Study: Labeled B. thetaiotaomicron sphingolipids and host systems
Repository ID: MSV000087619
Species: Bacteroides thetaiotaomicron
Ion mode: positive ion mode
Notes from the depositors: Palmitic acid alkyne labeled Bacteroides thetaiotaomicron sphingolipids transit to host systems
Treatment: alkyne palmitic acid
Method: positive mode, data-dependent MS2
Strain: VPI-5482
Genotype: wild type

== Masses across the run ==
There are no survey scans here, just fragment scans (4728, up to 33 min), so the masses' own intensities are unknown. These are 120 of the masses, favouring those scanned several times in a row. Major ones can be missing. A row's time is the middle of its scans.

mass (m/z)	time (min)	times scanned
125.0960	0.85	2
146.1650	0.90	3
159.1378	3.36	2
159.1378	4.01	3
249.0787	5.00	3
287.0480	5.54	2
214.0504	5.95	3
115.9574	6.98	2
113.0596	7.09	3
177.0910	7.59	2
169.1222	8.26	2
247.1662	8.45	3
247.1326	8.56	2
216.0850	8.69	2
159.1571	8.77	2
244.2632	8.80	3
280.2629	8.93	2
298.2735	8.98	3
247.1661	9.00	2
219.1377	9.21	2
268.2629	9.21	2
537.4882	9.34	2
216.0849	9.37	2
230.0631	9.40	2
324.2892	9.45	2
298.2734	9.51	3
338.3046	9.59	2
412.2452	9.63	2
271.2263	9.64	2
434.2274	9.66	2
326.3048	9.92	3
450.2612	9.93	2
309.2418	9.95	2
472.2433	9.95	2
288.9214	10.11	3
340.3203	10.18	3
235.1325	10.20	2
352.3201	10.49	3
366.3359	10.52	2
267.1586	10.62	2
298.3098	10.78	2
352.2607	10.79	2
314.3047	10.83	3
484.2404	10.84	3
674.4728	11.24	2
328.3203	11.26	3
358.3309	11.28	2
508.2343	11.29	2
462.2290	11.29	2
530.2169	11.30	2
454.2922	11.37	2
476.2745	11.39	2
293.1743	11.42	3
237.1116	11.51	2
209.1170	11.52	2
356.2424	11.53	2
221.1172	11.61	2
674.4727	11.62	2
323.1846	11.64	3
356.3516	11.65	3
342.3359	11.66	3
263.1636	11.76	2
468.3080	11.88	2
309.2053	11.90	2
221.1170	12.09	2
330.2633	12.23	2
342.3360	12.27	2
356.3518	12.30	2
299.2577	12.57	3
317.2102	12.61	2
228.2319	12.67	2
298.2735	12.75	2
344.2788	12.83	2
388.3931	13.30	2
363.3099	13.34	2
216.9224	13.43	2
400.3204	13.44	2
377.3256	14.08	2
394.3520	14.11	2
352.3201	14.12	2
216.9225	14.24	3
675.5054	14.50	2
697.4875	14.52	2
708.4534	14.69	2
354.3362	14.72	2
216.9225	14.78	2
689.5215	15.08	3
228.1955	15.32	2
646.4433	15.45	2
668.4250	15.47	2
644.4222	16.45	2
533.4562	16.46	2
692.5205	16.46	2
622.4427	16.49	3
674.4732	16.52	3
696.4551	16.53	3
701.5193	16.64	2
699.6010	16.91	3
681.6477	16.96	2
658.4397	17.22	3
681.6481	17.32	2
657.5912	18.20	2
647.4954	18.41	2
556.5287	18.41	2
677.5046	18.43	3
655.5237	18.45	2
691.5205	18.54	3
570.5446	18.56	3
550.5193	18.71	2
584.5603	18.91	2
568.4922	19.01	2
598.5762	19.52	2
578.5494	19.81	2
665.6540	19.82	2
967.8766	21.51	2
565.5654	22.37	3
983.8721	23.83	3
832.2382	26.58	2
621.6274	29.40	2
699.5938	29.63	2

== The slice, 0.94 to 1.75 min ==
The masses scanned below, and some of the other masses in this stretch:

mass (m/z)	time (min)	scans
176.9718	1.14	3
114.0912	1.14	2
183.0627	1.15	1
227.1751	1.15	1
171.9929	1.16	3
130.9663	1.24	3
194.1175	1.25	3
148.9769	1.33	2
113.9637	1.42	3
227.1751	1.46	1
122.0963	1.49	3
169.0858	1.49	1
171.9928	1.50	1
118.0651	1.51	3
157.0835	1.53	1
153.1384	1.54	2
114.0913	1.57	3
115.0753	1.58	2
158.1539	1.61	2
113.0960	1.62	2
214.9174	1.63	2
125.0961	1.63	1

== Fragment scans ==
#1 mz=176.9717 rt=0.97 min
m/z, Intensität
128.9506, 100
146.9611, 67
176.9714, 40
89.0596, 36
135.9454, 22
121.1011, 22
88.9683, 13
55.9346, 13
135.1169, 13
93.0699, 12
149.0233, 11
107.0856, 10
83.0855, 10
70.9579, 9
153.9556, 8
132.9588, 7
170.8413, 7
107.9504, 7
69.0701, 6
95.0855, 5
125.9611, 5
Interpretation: Likely inorganic or metal-containing ion.

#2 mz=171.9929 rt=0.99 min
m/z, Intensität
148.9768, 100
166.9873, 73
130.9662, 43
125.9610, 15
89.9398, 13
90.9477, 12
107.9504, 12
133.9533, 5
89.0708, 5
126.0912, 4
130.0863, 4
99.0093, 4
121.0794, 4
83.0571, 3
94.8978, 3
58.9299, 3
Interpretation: Likely inorganic or metal-containing ion.

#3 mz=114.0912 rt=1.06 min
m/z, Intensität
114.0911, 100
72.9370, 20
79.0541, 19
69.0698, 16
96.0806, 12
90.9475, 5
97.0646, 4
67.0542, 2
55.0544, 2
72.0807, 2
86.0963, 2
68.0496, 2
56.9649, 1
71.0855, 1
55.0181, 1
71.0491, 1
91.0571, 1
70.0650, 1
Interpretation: [M+H]+ of C6H11NO; best candidate, uncertain: Caprolactam, OC1=NCCCCC1.
Structure candidates, most likely first:
  Caprolactam, OC1=NCCCCC1 as [M+H]+: 0.66
  Aminocaproic acid, NCCCCCC(=O)O as [M+H-H2O]+: 0.04
  other: 0.30
Annotated peaks:
  m/z 114.0911 C6H12NO+ (precursor)
  m/z 97.0646 C6H9O+
  m/z 96.0806 C6H10N+
  m/z 86.0963 C5H12N+
  m/z 79.0541 C6H7+
  m/z 72.0807 C4H10N+
  m/z 71.0855 C5H11+
  m/z 71.0491 C4H7O+
  m/z 69.0698 C5H9+
  m/z 68.0496 C4H6N+
  m/z 67.0542 C5H7+
  m/z 55.0544 C4H7+
  m/z 55.0181 C3H3O+

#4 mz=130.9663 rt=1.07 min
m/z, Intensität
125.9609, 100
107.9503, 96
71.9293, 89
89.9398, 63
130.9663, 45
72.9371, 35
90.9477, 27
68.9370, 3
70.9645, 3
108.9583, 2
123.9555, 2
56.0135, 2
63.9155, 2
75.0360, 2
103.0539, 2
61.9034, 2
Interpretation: Likely inorganic or metal-containing ion.

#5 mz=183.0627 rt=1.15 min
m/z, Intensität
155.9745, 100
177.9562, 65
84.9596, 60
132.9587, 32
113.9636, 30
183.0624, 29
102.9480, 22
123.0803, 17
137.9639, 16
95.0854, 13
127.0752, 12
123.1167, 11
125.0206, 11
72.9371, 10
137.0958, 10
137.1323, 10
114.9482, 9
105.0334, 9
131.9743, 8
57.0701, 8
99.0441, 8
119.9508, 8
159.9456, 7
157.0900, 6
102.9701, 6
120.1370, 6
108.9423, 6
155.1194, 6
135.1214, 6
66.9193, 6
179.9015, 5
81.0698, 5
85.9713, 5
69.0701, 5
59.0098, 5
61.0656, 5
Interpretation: The ion is C7H12NaO4+. Another ion of the same compound would help confirm this. Some main peaks are unassigned, so the spectrum may be mixed.

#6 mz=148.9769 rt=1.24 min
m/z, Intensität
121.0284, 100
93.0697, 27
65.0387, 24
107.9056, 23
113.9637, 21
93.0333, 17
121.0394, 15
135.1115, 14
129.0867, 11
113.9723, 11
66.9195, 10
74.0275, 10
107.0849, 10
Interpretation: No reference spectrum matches. Formula: undetermined.

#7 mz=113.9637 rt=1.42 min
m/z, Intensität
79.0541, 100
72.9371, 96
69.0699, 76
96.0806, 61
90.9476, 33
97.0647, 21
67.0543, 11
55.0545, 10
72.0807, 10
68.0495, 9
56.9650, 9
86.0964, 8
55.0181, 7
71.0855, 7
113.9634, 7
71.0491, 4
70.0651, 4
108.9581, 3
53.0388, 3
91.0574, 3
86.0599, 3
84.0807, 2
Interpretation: Reads as iron adduct ion (FeC2H4NO+).

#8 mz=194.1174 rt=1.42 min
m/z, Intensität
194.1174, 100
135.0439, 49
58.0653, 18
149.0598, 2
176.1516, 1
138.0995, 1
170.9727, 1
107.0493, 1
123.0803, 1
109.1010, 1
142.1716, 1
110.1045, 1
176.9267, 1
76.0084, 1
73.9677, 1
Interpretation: [M]+ of C11H16NO2; a weak lead is (4-carboxyphenyl)methyl-trimethylazanium, C[N+](C)(C)Cc1ccc(C(=O)O)cc1 or something close to it.
Structure candidates for C11H16NO2 [M]+, most likely first:
  (4-carboxyphenyl)methyl-trimethylazanium, C[N+](C)(C)Cc1ccc(C(=O)O)cc1: 0.35
  (3-carboxyphenyl)methyl-trimethylazanium, C[N+](C)(C)Cc1cccc(C(=O)O)c1: 0.06
  other: 0.59
Annotated peaks:
  m/z 194.1174 C11H16NO2+ (precursor)
  m/z 135.0439 C8H7O2+
  m/z 58.0653 C3H8N+

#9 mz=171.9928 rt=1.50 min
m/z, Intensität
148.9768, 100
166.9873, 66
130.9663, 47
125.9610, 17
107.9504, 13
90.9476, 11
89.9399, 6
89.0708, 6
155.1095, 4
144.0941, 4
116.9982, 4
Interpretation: Likely inorganic or metal-containing ion.

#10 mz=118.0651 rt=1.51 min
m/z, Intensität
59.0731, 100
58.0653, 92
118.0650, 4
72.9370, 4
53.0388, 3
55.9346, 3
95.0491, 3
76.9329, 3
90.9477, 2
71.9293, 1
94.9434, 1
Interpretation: The ion is C8H8N+.

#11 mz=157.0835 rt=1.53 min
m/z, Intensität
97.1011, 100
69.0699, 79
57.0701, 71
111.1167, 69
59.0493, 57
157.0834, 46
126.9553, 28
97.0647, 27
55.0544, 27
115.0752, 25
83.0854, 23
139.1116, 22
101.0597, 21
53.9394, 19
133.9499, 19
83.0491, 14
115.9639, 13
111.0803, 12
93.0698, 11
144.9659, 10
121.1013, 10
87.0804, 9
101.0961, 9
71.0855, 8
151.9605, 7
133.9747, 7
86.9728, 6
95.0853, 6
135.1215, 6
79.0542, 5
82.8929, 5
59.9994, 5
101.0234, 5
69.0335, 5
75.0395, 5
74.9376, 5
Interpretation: Tentative composition C6H14NaO3+. This spectrum alone may not be enough to confirm it.
Annotated peaks:
  m/z 157.0834 C6H14NaO3+ (precursor)
  m/z 115.0752 C6H11O2+
  m/z 101.0597 C5H9O2+
  m/z 97.0647 C6H9O+
  m/z 87.0804 C5H11O+
  m/z 83.0854 C6H11+
  m/z 83.0491 C5H7O+
  m/z 79.0542 C6H7+
  m/z 71.0855 C5H11+
  m/z 69.0699 C5H9+
  m/z 69.0335 C4H5O+
  m/z 59.0493 C3H7O+
  m/z 57.0701 C4H9+
  m/z 55.0544 C4H7+

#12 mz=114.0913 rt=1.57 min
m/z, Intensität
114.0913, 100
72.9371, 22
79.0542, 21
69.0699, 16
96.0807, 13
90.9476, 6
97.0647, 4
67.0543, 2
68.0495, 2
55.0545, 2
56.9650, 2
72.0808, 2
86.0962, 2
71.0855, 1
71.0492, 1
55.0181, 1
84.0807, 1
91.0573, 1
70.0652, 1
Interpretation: [M+H]+ of C6H11NO; best candidate, uncertain: Caprolactam, OC1=NCCCCC1.
Structure candidates, most likely first:
  Caprolactam, OC1=NCCCCC1 as [M+H]+: 0.66
  Aminocaproic acid, NCCCCCC(=O)O as [M+H-H2O]+: 0.04
  other: 0.30
Annotated peaks:
  m/z 114.0913 C6H12NO+ (precursor)
  m/z 97.0647 C6H9O+
  m/z 96.0807 C6H10N+
  m/z 86.0962 C5H12N+
  m/z 79.0542 C6H7+
  m/z 72.0808 C4H10N+
  m/z 71.0855 C5H11+
  m/z 71.0492 C4H7O+
  m/z 69.0699 C5H9+
  m/z 68.0495 C4H6N+
  m/z 67.0543 C5H7+
  m/z 55.0545 C4H7+
  m/z 55.0181 C3H3O+

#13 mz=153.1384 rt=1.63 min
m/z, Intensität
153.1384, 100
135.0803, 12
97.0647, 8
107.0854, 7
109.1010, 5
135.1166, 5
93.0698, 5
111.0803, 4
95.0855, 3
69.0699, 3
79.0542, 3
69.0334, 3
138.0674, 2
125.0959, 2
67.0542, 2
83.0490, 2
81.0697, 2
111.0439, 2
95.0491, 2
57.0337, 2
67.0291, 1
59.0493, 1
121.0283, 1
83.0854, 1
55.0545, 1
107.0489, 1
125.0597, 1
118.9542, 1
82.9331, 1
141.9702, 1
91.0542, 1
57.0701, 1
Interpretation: Tentative composition C9H17N2+.

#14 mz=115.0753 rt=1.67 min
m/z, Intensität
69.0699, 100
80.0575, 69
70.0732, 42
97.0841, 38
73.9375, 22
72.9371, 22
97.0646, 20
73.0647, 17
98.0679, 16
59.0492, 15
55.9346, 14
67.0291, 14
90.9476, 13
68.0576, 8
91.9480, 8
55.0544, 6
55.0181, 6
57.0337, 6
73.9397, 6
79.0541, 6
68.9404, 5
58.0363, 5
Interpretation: Ion C6H11O2+, likely [M+H]+ of C6H10O2; structure open.

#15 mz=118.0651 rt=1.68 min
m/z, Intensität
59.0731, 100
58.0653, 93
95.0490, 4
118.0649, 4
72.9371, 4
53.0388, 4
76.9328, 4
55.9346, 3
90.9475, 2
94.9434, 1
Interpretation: The ion is C8H8N+.

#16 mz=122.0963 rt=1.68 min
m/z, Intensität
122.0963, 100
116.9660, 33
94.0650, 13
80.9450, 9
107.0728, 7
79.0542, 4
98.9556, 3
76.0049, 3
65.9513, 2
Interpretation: Ion C8H12N+, likely [M+H]+ of C8H11N; structure open.

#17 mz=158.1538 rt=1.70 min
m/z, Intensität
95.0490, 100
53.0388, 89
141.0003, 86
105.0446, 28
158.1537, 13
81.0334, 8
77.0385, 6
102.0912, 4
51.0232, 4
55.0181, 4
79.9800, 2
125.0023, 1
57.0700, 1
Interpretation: Tentative composition C9H20NO+. Some main peaks are unassigned, so the spectrum may be mixed.

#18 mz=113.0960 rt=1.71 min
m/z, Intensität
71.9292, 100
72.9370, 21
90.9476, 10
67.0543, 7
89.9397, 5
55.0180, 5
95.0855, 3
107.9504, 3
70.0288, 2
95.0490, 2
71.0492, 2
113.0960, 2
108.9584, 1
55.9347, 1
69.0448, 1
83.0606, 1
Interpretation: Ion C7H13O+, likely [M+H]+ of C7H12O; structure open. Some main peaks are unassigned, so the spectrum may be mixed.

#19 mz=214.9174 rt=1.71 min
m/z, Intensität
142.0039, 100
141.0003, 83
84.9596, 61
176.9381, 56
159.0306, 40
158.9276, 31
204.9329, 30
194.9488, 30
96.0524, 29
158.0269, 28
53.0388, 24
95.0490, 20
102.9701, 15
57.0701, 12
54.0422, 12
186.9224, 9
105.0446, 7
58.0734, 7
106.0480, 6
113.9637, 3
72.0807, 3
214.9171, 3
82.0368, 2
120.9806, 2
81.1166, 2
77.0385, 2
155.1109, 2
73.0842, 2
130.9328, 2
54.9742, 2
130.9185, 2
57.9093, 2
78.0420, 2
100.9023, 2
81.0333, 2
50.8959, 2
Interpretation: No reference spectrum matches. Formula: undetermined.

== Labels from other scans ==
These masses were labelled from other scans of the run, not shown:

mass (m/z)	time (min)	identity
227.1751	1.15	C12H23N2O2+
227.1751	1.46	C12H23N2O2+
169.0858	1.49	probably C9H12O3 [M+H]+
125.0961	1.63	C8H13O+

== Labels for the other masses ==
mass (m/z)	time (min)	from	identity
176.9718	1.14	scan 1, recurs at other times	probably an inorganic or metal-containing ion (perhaps background, or a peak's tail)
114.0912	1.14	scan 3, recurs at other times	tentatively Caprolactam, C6H11NO [M+H]+, usually a lab contaminant (perhaps background, or a peak's tail)
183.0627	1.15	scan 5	probably C7H12NaO4+ (the spectrum may be mixed)
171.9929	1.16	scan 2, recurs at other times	probably an inorganic or metal-containing ion (perhaps background, or a peak's tail)
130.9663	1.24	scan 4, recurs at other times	probably an inorganic or metal-containing ion (perhaps background, or a peak's tail)
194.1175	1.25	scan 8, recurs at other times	tentatively (4-carboxyphenyl)methyl-trimethylazanium or an isomer, C11H16NO2 [M]+, usually a lab contaminant (perhaps background, or a peak's tail)
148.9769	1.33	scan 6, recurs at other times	unknown (perhaps background, or a peak's tail)
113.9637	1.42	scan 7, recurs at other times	probably an iron adduct ion (perhaps background, or a peak's tail)
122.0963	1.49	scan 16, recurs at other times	probably C8H11N [M+H]+ (perhaps background, or a peak's tail)
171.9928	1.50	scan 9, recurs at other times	probably an inorganic or metal-containing ion (perhaps background, or a peak's tail)
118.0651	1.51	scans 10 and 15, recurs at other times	probably C8H8N+ (perhaps background, or a peak's tail)
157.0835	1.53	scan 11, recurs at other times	tentatively C6H14NaO3+ (perhaps background, or a peak's tail)
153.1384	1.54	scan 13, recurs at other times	tentatively C9H17N2+ (perhaps background, or a peak's tail)
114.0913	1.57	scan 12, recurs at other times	tentatively Caprolactam, C6H11NO [M+H]+, usually a lab contaminant (perhaps background, or a peak's tail)
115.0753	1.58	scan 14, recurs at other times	probably C6H10O2 [M+H]+ (perhaps background, or a peak's tail)
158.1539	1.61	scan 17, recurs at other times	tentatively C9H20NO+ (the spectrum may be mixed) (perhaps background, or a peak's tail)
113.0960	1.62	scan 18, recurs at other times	probably C7H12O [M+H]+ (the spectrum may be mixed) (perhaps background, or a peak's tail)
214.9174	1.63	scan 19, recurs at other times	unknown (perhaps background, or a peak's tail)